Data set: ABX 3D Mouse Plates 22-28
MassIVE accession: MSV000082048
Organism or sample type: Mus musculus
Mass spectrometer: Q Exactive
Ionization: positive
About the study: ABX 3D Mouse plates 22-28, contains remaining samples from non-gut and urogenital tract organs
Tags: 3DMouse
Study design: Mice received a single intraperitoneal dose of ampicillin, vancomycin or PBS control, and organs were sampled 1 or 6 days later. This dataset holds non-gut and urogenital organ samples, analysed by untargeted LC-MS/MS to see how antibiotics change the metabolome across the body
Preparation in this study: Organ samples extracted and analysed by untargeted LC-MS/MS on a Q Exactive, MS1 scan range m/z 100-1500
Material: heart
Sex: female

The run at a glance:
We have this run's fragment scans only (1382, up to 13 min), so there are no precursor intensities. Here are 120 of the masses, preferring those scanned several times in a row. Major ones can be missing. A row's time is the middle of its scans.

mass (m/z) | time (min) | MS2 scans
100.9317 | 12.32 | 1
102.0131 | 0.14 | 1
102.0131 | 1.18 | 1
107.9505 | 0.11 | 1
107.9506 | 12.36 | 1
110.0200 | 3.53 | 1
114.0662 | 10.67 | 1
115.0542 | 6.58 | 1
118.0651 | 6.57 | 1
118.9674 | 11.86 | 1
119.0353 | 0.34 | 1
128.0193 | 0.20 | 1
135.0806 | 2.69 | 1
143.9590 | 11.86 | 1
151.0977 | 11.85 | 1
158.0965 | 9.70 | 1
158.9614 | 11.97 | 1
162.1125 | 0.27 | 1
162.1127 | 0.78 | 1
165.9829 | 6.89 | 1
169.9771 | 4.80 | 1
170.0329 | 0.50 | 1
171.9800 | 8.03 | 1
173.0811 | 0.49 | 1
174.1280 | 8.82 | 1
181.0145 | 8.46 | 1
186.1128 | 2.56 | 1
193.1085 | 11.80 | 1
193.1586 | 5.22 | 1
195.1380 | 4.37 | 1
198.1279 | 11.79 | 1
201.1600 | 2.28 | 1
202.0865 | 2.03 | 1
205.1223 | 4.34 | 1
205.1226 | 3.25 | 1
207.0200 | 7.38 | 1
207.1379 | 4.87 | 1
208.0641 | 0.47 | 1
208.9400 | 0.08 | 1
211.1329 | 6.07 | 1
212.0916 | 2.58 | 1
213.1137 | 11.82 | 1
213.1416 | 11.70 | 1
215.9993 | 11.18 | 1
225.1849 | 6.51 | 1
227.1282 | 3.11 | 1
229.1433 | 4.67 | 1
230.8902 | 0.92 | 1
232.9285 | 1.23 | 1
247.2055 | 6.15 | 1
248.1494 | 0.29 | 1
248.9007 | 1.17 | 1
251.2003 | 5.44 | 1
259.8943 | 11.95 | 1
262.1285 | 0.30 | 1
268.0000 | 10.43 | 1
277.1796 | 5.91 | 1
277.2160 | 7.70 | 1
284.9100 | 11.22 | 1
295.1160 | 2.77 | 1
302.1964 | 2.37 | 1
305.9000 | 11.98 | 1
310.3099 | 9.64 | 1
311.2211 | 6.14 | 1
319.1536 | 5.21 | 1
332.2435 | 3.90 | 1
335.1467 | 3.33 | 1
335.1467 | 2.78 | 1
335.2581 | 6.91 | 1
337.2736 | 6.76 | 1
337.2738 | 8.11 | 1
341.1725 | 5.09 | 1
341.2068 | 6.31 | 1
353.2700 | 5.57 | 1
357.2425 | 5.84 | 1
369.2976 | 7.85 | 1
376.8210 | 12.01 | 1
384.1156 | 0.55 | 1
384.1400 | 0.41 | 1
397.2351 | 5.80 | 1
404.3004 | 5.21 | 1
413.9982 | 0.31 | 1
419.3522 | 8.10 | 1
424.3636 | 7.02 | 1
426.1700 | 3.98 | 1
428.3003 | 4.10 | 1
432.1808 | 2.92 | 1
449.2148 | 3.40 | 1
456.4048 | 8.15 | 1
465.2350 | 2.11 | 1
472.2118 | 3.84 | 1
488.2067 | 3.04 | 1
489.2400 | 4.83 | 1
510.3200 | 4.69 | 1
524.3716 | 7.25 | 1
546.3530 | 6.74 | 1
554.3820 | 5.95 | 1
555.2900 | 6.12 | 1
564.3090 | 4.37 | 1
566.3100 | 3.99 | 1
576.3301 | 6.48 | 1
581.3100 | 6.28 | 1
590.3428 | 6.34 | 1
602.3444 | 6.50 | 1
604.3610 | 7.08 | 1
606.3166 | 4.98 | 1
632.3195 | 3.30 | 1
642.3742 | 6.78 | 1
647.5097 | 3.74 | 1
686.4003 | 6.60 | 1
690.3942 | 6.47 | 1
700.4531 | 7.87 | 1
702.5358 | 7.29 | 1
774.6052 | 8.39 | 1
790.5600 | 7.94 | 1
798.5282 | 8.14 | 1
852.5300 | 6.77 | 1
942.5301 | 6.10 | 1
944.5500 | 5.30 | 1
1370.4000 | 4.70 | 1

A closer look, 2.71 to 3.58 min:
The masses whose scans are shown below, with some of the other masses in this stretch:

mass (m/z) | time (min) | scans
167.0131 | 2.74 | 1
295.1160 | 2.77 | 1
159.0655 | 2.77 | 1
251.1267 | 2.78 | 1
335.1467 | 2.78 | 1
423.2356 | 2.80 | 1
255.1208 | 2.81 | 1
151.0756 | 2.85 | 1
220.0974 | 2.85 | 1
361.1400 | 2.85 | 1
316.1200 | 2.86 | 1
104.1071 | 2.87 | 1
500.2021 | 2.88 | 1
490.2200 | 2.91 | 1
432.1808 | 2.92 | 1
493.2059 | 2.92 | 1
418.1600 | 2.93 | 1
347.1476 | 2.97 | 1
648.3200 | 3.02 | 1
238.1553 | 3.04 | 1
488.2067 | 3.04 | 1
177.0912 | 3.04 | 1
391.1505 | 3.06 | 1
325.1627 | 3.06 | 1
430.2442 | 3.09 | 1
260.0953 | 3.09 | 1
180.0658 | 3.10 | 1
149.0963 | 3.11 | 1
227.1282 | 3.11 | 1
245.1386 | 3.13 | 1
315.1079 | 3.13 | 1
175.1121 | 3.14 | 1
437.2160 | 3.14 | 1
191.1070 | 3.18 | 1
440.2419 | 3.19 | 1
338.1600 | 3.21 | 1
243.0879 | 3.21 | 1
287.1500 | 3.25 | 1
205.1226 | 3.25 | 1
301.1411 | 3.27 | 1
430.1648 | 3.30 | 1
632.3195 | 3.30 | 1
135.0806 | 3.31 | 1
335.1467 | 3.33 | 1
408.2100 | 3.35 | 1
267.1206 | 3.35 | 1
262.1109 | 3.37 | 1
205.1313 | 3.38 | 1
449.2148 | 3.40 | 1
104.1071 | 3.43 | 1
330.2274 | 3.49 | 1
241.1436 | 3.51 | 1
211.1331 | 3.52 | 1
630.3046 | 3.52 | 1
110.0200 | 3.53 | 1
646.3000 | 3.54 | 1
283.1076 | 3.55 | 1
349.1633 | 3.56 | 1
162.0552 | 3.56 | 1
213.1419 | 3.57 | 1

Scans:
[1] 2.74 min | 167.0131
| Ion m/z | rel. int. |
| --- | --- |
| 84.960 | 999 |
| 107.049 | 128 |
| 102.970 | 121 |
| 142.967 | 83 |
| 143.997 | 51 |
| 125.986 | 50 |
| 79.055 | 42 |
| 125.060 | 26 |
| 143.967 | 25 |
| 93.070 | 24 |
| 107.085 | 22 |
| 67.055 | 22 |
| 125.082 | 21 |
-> Likely calcium adduct ion: CaC5H7N2O2+. (p = 0.86)

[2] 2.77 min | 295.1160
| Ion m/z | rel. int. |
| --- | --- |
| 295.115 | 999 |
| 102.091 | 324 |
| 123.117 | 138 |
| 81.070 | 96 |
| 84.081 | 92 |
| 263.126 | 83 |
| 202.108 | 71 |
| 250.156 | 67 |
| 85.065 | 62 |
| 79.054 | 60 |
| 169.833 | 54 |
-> Fragments with one fitting formula: 123.117 C9H15+, 102.091 C5H12NO+, 85.065 C5H9O+, 84.081 C5H10N+, 81.070 C6H9+, 79.054 C6H7+. No confident formula. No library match.

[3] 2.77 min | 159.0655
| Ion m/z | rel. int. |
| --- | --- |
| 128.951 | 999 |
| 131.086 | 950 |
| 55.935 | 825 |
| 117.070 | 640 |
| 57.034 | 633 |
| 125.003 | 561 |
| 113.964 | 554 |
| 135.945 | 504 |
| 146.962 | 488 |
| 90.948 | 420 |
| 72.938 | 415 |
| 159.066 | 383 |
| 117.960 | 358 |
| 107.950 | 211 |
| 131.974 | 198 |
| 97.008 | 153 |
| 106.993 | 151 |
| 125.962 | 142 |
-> Tentative composition C7H11O4+. A better scan would help confirm this. Some main peaks are unassigned, so the spectrum may be mixed.

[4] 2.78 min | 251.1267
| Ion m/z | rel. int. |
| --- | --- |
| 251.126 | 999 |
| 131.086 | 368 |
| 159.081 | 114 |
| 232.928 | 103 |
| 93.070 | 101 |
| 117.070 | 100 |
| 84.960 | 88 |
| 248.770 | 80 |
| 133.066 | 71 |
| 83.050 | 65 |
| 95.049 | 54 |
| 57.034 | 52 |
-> Fragments with one fitting formula: 131.086 C10H11+, 117.070 C9H9+, 95.049 C6H7O+, 93.070 C7H9+, 83.050 C5H7O+, 57.034 C3H5O+. Candidate ion formulas, none certain: C14H19O4+ 0.33. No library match.

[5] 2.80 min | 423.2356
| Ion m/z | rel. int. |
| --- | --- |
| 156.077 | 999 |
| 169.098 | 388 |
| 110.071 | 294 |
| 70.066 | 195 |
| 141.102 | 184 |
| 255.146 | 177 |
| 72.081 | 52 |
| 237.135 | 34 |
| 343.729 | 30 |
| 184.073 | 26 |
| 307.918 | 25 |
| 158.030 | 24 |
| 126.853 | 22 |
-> Ion C19H31N6O5+, likely [M+H]+ of C19H30N6O5; structure open. (p = 0.87).
Chance of each structure for C19H30N6O5 [M+H]+:
  CC(NC(=O)C1CCCN1)C(=O)NC(C(=O)NC(Cc1cnc[nH]1)C(=O)O)C(C)C (in silico): 0.13
  CC(N)C(=O)N1CCCC1C(=O)NC(C(=O)NC(Cc1cnc[nH]1)C(=O)O)C(C)C (in silico): 0.08
  not listed: 0.79
Annotated peaks:
  70.066 = C4H8N+
  72.081 = C4H10N+
  110.071 = C5H8N3+
  141.102 = C7H13N2O+
  156.077 = C6H10N3O2+
  169.098 = C8H13N2O2+
  255.146 = C11H19N4O3+

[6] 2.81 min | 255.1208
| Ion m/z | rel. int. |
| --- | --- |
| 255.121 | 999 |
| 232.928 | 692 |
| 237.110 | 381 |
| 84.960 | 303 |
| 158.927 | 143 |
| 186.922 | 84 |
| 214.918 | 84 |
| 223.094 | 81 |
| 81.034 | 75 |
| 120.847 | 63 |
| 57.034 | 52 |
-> Likely inorganic or metal-containing ion. (p = 0.80)

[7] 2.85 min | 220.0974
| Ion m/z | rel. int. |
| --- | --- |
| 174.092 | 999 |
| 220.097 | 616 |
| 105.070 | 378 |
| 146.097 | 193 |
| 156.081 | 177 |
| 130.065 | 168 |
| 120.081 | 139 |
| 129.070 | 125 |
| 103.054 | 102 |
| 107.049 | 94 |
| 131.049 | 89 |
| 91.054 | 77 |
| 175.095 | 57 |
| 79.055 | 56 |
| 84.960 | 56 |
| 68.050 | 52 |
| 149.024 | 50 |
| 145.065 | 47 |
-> Composition C12H14NO3+; not identified further. (p = 0.99).
Annotated peaks:
  68.050 = C4H6N+
  79.055 = C6H7+
  91.054 = C7H7+
  103.054 = C8H7+
  105.070 = C8H9+
  107.049 = C7H7O+
  120.081 = C8H10N+
  129.070 = C10H9+ (C2H5NO3 lost)
  130.065 = C9H8N+ (C3H6O3 lost)
  131.049 = C9H7O+ (C3H7NO2 lost)
  145.065 = C10H9O+ (C2H5NO2 lost)
  146.097 = C10H12N+ (C2H2O3 lost)
  149.024 = C8H5O3+ (C4H9N lost)
  156.081 = C11H10N+ (CH2O2 + H2O lost)
  174.092 = C11H12NO+ (CH2O2 lost)
  220.097 = C12H14NO3+ (precursor)

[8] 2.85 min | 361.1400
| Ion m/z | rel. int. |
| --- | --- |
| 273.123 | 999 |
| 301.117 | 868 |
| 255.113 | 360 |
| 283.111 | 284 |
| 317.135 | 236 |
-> Composition C18H21N2O6+; not identified further. A better scan would help confirm this.

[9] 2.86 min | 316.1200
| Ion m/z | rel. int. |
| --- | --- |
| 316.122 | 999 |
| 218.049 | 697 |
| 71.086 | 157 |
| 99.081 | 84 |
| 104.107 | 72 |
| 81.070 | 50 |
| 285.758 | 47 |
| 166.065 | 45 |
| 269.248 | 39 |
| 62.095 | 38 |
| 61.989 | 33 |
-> Ion C17H19ClN3O+, likely [M+H]+ of C17H18ClN3O; structure open. A better scan would help confirm this. (p = 0.73).
Annotated peaks:
  71.086 = C5H11+
  81.070 = C6H9+
  99.081 = C6H11O+
  104.107 = C5H14NO+
  166.065 = C12H8N+
  218.049 = C11H9ClN3+ (C6H10O lost)
  316.122 = C17H19ClN3O+ (precursor)

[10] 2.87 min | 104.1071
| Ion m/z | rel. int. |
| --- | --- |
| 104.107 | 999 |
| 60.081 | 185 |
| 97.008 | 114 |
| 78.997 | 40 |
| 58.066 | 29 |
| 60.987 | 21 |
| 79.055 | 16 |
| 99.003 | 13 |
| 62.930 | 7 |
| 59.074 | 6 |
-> Choline, C[N+](C)(C)CCO; C5H14NO, [M]+. No standard was run. (p = 0.95). Likely class: Organonitrogen compounds.
Chance of each structure for C5H14NO [M]+:
  Choline, C[N+](C)(C)CCO: 0.95
  not listed: 0.05
Annotated peaks:
  58.066 = C3H8N+ dimethyliminium
  60.081 = C3H10N+ protonated trimethylamine
  104.107 = C5H14NO+ (precursor)

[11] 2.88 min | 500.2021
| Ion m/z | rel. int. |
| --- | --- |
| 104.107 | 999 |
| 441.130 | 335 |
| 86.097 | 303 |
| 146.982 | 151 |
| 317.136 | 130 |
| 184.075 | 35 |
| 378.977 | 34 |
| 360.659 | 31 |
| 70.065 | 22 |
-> Losses from the precursor: C3H9N to 441.130. Fragments with one fitting formula: 104.107 C5H14NO+, 86.097 C5H12N+. No confident formula. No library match.

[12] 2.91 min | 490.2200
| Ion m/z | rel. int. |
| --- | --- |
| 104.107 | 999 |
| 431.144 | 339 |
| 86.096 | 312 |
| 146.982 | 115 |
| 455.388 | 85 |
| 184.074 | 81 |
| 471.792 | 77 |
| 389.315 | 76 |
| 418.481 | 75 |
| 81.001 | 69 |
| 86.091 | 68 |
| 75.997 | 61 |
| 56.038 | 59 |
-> Tentatively the lipid LPC 12:2;O2 (C20H38NO9P, [M+Na]+). (p = 0.60).
Annotated peaks:
  86.096 = C5H12N+
  104.107 = C5H14NO+
  146.982 = C2H5NaO4P+
  431.144 = C17H29NaO9P+ (C3H9N lost)

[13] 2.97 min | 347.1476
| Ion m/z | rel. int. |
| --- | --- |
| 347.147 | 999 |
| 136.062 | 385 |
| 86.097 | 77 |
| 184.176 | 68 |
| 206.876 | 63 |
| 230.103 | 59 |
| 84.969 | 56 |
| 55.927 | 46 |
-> Fragments with one fitting formula: 136.062 C5H6N5+, 86.097 C5H12N+. No confident formula. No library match.

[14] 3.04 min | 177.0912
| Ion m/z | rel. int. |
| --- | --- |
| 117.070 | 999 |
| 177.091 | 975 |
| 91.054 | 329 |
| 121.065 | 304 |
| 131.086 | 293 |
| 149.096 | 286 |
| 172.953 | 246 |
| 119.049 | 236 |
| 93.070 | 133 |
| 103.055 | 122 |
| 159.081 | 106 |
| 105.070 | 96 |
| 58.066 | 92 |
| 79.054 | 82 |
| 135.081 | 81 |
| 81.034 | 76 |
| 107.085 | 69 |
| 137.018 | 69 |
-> Composition C11H13O2+; not identified further. (p = 1.00).
Annotated peaks:
  79.054 = C6H7+ (C5H6O2 lost)
  81.034 = C5H5O+ (C6H8O lost)
  91.054 = C7H7+ (C4H6O2 lost)
  93.070 = C7H9+ (C4H4O2 lost)
  103.055 = C8H7+ (C3H6O2 lost)
  105.070 = C8H9+ (C3H4O2 lost)
  107.085 = C8H11+ (C3H2O2 lost)
  117.070 = C9H9+ (C2H4O2 lost)
  119.049 = C8H7O+ (C3H6O lost)
  121.065 = C8H9O+ (C3H4O lost)
  131.086 = C10H11+ (CH2O2 lost)
  135.081 = C9H11O+ (C2H2O lost)
  149.096 = C10H13O+ (CO lost)
  159.081 = C11H11O+ (H2O lost)
  177.091 = C11H13O2+ (precursor)

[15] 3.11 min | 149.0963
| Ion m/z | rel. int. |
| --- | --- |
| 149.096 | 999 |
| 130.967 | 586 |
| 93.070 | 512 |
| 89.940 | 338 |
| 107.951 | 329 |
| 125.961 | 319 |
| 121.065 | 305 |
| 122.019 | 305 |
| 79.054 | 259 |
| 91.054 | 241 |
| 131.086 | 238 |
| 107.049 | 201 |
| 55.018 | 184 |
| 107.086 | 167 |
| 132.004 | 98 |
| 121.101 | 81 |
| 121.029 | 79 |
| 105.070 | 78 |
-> Composition C10H13O+; not identified further. (p = 0.96).
Annotated peaks:
  55.018 = C3H3O+ (C7H10 lost)
  79.054 = C6H7+ (C4H6O lost)
  91.054 = C7H7+ (C3H6O lost)
  93.070 = C7H9+ (C3H4O lost)
  105.070 = C8H9+ (C2H4O lost)
  107.049 = C7H7O+ (C3H6 lost)
  107.086 = C8H11+ (C2H2O lost)
  121.065 = C8H9O+ (C2H4 lost)
  121.101 = C9H13+ (CO lost)
  131.086 = C10H11+ (H2O lost)
  149.096 = C10H13O+ (precursor)

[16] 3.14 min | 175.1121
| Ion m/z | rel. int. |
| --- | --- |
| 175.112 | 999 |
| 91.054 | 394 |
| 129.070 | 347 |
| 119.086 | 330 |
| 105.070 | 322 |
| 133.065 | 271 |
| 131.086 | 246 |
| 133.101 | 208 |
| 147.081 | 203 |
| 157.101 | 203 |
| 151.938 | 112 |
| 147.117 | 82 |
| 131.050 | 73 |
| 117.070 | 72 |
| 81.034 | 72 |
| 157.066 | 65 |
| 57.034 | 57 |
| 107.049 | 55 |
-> Composition C12H15O+; not identified further. (p = 1.00).
Annotated peaks:
  57.034 = C3H5O+
  81.034 = C5H5O+ (C7H10 lost)
  91.054 = C7H7+ (C5H8O lost)
  105.070 = C8H9+ (C4H6O lost)
  107.049 = C7H7O+ (C5H8 lost)
  117.070 = C9H9+ (C3H6O lost)
  119.086 = C9H11+ (C3H4O lost)
  129.070 = C10H9+ (C2H6O lost)
  131.050 = C9H7O+ (C3H8 lost)
  131.086 = C10H11+ (C2H4O lost)
  133.065 = C9H9O+ (C3H6 lost)
  133.101 = C10H13+ (C2H2O lost)
  147.081 = C10H11O+ (C2H4 lost)
  147.117 = C11H15+ (CO lost)
  157.101 = C12H13+ (H2O lost)
  175.112 = C12H15O+ (precursor)

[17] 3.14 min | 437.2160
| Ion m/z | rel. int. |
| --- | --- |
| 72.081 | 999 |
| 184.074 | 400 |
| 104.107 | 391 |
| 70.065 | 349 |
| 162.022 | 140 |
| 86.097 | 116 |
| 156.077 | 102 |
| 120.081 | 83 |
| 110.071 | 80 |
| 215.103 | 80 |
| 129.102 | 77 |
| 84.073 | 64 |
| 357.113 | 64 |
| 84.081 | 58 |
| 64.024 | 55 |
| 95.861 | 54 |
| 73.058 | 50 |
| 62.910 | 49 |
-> Fragments with one fitting formula: 156.077 C6H10N3O2+, 129.102 C6H13N2O+, 120.081 C8H10N+, 110.071 C5H8N3+, 104.107 C5H14NO+, 86.097 C5H12N+, 84.081 C5H10N+, 72.081 C4H10N+, 70.065 C4H8N+. No confident formula. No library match.

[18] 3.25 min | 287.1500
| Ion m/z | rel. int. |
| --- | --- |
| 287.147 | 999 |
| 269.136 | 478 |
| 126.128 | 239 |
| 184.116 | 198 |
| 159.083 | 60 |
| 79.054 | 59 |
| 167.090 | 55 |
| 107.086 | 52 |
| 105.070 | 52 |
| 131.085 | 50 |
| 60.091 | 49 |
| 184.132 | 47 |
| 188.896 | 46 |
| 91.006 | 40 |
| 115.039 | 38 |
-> Losses from the precursor: C6H12O6 to 107.086. Fragments with one fitting formula: 131.085 C10H11+, 126.128 C8H16N+, 115.039 C5H7O3+, 107.086 C8H11+, 105.070 C8H9+, 79.054 C6H7+. No confident formula. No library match.

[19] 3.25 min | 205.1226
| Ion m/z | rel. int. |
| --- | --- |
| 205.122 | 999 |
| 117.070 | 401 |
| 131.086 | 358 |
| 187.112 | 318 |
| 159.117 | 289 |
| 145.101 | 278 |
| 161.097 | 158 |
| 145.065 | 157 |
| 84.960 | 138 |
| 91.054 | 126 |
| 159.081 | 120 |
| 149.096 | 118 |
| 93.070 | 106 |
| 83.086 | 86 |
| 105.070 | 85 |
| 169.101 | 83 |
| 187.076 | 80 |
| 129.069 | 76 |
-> Composition C13H17O2+; not identified further. (p = 1.00).
Annotated peaks:
  83.086 = C6H11+
  91.054 = C7H7+
  93.070 = C7H9+
  105.070 = C8H9+
  117.070 = C9H9+ (C4H8O2 lost)
  129.069 = C10H9+ (C3H8O2 lost)
  131.086 = C10H11+ (C3H6O2 lost)
  145.065 = C10H9O+ (C3H8O lost)
  145.101 = C11H13+ (C2H4O2 lost)
  149.096 = C10H13O+ (C3H4O lost)
  159.081 = C11H11O+ (C2H6O lost)
  159.117 = C12H15+ (CH2O2 lost)
  161.097 = C11H13O+ (C2H4O lost)
  169.101 = C13H13+ (2 H2O lost)
  187.112 = C13H15O+ (H2O lost)
  205.122 = C13H17O2+ (precursor)

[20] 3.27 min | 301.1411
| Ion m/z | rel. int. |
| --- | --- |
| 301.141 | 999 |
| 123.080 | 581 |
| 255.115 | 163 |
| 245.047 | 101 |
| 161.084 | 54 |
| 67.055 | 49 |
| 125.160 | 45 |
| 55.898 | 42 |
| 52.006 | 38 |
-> Tentative composition C16H22NaO4+. (p = 0.73).
Annotated peaks:
  67.055 = C5H7+
  123.080 = C8H11O+
  301.141 = C16H22NaO4+ (precursor)

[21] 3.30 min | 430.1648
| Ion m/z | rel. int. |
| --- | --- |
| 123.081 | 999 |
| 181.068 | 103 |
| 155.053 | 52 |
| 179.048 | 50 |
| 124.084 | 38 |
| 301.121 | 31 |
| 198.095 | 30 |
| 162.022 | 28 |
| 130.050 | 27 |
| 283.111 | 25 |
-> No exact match. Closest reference: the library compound, O=C(O)CNC(=O)C(CS)NC(=O)CCC(NCc1ccco1)C(=O)O ([M+H]+ 388.1173), shifted by +42.0470 (+C3H6). Formula C18H27N3O7S, [M+H]+. The formula is firmer than the structure.
Annotated peaks:
  123.081 = C8H11O+
  130.050 = C5H8NO3+
  155.053 = C8H11OS+
  162.022 = C5H8NO3S+
  181.068 = C10H13OS+
  198.095 = C10H16NOS+
  283.111 = C13H19N2O3S+
  301.121 = C13H21N2O4S+

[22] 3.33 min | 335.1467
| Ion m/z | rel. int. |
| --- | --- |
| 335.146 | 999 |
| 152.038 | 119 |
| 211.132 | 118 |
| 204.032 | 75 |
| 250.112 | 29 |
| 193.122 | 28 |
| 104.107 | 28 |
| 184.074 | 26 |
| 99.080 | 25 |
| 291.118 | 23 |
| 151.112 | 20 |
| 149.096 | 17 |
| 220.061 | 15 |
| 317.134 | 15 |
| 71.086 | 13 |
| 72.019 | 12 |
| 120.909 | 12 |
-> Tentative composition C16H24NaO6+. A better scan would help confirm this.

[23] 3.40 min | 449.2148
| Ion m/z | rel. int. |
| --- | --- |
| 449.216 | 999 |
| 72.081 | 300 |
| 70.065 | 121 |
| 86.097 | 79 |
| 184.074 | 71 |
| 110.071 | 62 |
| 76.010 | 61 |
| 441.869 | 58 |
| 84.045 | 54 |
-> Fragments with one fitting formula: 110.071 C5H8N3+, 86.097 C5H12N+, 84.045 C4H6NO+, 72.081 C4H10N+, 70.065 C4H8N+. Candidate ion formulas, none certain: C20H29N6O6+ 0.10. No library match.

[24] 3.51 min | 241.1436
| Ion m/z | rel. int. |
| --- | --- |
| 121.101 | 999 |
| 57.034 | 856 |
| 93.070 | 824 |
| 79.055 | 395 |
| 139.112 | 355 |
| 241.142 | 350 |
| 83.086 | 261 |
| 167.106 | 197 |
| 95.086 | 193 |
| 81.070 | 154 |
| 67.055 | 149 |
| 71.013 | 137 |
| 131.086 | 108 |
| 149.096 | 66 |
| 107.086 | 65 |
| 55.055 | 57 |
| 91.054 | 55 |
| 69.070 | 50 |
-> Composition C13H21O4+; not identified further. (p = 0.99).
Annotated peaks:
  55.055 = C4H7+
  57.034 = C3H5O+
  67.055 = C5H7+
  69.070 = C5H9+
  71.013 = C3H3O2+
  79.055 = C6H7+
  81.070 = C6H9+
  83.086 = C6H11+
  91.054 = C7H7+
  93.070 = C7H9+
  95.086 = C7H11+
  107.086 = C8H11+
  121.101 = C9H13+
  131.086 = C10H11+
  139.112 = C9H15O+
  149.096 = C10H13O+ (C3H8O3 lost)
  167.106 = C10H15O2+ (C3H6O2 lost)
  241.142 = C13H21O4+ (precursor)

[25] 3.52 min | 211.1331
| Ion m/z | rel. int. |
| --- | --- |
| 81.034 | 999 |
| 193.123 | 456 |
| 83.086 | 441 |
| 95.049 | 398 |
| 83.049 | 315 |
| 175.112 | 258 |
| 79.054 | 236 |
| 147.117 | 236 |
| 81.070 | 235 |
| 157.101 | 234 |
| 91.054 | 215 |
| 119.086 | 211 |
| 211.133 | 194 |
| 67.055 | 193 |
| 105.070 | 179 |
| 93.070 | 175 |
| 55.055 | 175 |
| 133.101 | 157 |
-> Composition C12H19O3+; not identified further. (p = 1.00).
Annotated peaks:
  55.055 = C4H7+
  67.055 = C5H7+
  79.054 = C6H7+
  81.034 = C5H5O+
  81.070 = C6H9+
  83.049 = C5H7O+
  83.086 = C6H11+
  91.054 = C7H7+
  93.070 = C7H9+
  95.049 = C6H7O+
  105.070 = C8H9+
  119.086 = C9H11+ (C3H8O3 lost)
  133.101 = C10H13+ (C2H6O3 lost)
  147.117 = C11H15+ (CH2O2 + H2O lost)
  157.101 = C12H13+ (3 H2O lost)
  175.112 = C12H15O+ (2 H2O lost)
  193.123 = C12H17O2+ (H2O lost)
  211.133 = C12H19O3+ (precursor)

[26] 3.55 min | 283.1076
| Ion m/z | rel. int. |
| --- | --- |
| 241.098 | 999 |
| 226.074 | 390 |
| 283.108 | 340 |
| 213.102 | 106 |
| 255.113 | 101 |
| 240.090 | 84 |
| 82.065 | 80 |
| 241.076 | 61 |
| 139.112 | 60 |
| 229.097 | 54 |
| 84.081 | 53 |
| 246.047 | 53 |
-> Tentative composition C16H15N2O3+. Another ion of the same compound would help confirm this. (p = 0.84).
Annotated peaks:
  82.065 = C5H8N+
  213.102 = C13H13N2O+ (C3H2O2 lost)
  226.074 = C13H10N2O2+•
  229.097 = C13H13N2O2+ (C3H2O lost)
  241.098 = C14H13N2O2+ (C2H2O lost)
  255.113 = C15H15N2O2+ (CO lost)
  283.108 = C16H15N2O3+ (precursor)

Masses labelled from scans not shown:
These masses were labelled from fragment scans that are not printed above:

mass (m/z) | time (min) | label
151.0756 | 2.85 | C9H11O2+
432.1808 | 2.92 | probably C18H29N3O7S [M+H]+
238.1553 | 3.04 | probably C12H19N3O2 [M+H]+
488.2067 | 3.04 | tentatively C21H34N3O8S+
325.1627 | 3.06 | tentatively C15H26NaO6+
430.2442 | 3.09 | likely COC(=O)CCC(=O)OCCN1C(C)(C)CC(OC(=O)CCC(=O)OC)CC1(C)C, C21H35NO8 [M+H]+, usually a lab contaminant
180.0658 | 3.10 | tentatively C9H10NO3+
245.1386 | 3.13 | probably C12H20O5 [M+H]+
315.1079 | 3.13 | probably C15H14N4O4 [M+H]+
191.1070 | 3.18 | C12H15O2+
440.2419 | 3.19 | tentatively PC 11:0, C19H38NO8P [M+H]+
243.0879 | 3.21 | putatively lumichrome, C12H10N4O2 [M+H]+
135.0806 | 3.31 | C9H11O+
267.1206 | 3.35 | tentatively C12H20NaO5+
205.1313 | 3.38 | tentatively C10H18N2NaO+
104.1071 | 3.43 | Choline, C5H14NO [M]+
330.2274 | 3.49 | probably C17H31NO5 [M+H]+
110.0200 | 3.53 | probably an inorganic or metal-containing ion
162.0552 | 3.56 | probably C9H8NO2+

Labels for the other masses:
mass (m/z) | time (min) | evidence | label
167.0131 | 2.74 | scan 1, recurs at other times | probably a calcium adduct ion (perhaps background, or a peak's tail)
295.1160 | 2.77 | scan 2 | unknown
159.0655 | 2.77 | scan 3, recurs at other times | tentatively C7H11O4+ (the spectrum may be mixed) (perhaps background, or a peak's tail)
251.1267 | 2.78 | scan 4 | unknown
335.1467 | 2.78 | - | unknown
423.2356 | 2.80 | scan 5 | probably C19H30N6O5 [M+H]+
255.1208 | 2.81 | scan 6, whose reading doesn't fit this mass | unknown
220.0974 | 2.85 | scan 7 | C12H14NO3+
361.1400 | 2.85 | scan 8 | probably C18H21N2O6+
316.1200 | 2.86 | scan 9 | probably C17H18ClN3O [M+H]+
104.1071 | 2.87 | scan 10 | Choline, C5H14NO [M]+
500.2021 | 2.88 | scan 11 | unknown
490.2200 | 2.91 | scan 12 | tentatively LPC 12:2;O2, C20H38NO9P [M+Na]+
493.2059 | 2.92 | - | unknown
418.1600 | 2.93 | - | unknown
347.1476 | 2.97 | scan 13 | unknown
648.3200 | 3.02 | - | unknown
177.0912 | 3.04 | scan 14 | C11H13O2+
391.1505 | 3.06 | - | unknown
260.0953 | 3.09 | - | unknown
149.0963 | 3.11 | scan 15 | C10H13O+
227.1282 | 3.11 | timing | probably [M+H-H2O]+ of the molecule that gives 245.1386 (C12H20O5)
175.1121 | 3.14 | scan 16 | C12H15O+
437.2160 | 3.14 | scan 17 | unknown
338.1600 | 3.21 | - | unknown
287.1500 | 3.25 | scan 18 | unknown
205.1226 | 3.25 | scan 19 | C13H17O2+
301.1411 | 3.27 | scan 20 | tentatively C16H22NaO4+
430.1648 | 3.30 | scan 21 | probably C18H27N3O7S [M+H]+
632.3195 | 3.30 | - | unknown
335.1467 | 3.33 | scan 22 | tentatively C16H24NaO6+
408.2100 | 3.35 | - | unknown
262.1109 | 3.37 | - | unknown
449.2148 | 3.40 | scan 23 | unknown
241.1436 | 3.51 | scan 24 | C13H21O4+
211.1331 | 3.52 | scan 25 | C12H19O3+
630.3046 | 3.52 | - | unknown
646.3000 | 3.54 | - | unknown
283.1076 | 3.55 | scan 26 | tentatively C16H15N2O3+
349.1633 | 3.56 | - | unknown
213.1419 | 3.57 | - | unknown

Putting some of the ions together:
- At 3.13 min, 2 masses probably come from one molecule, C12H20O5: 245.1386 [M+H]+ and 227.1282 [M+H-H2O]+.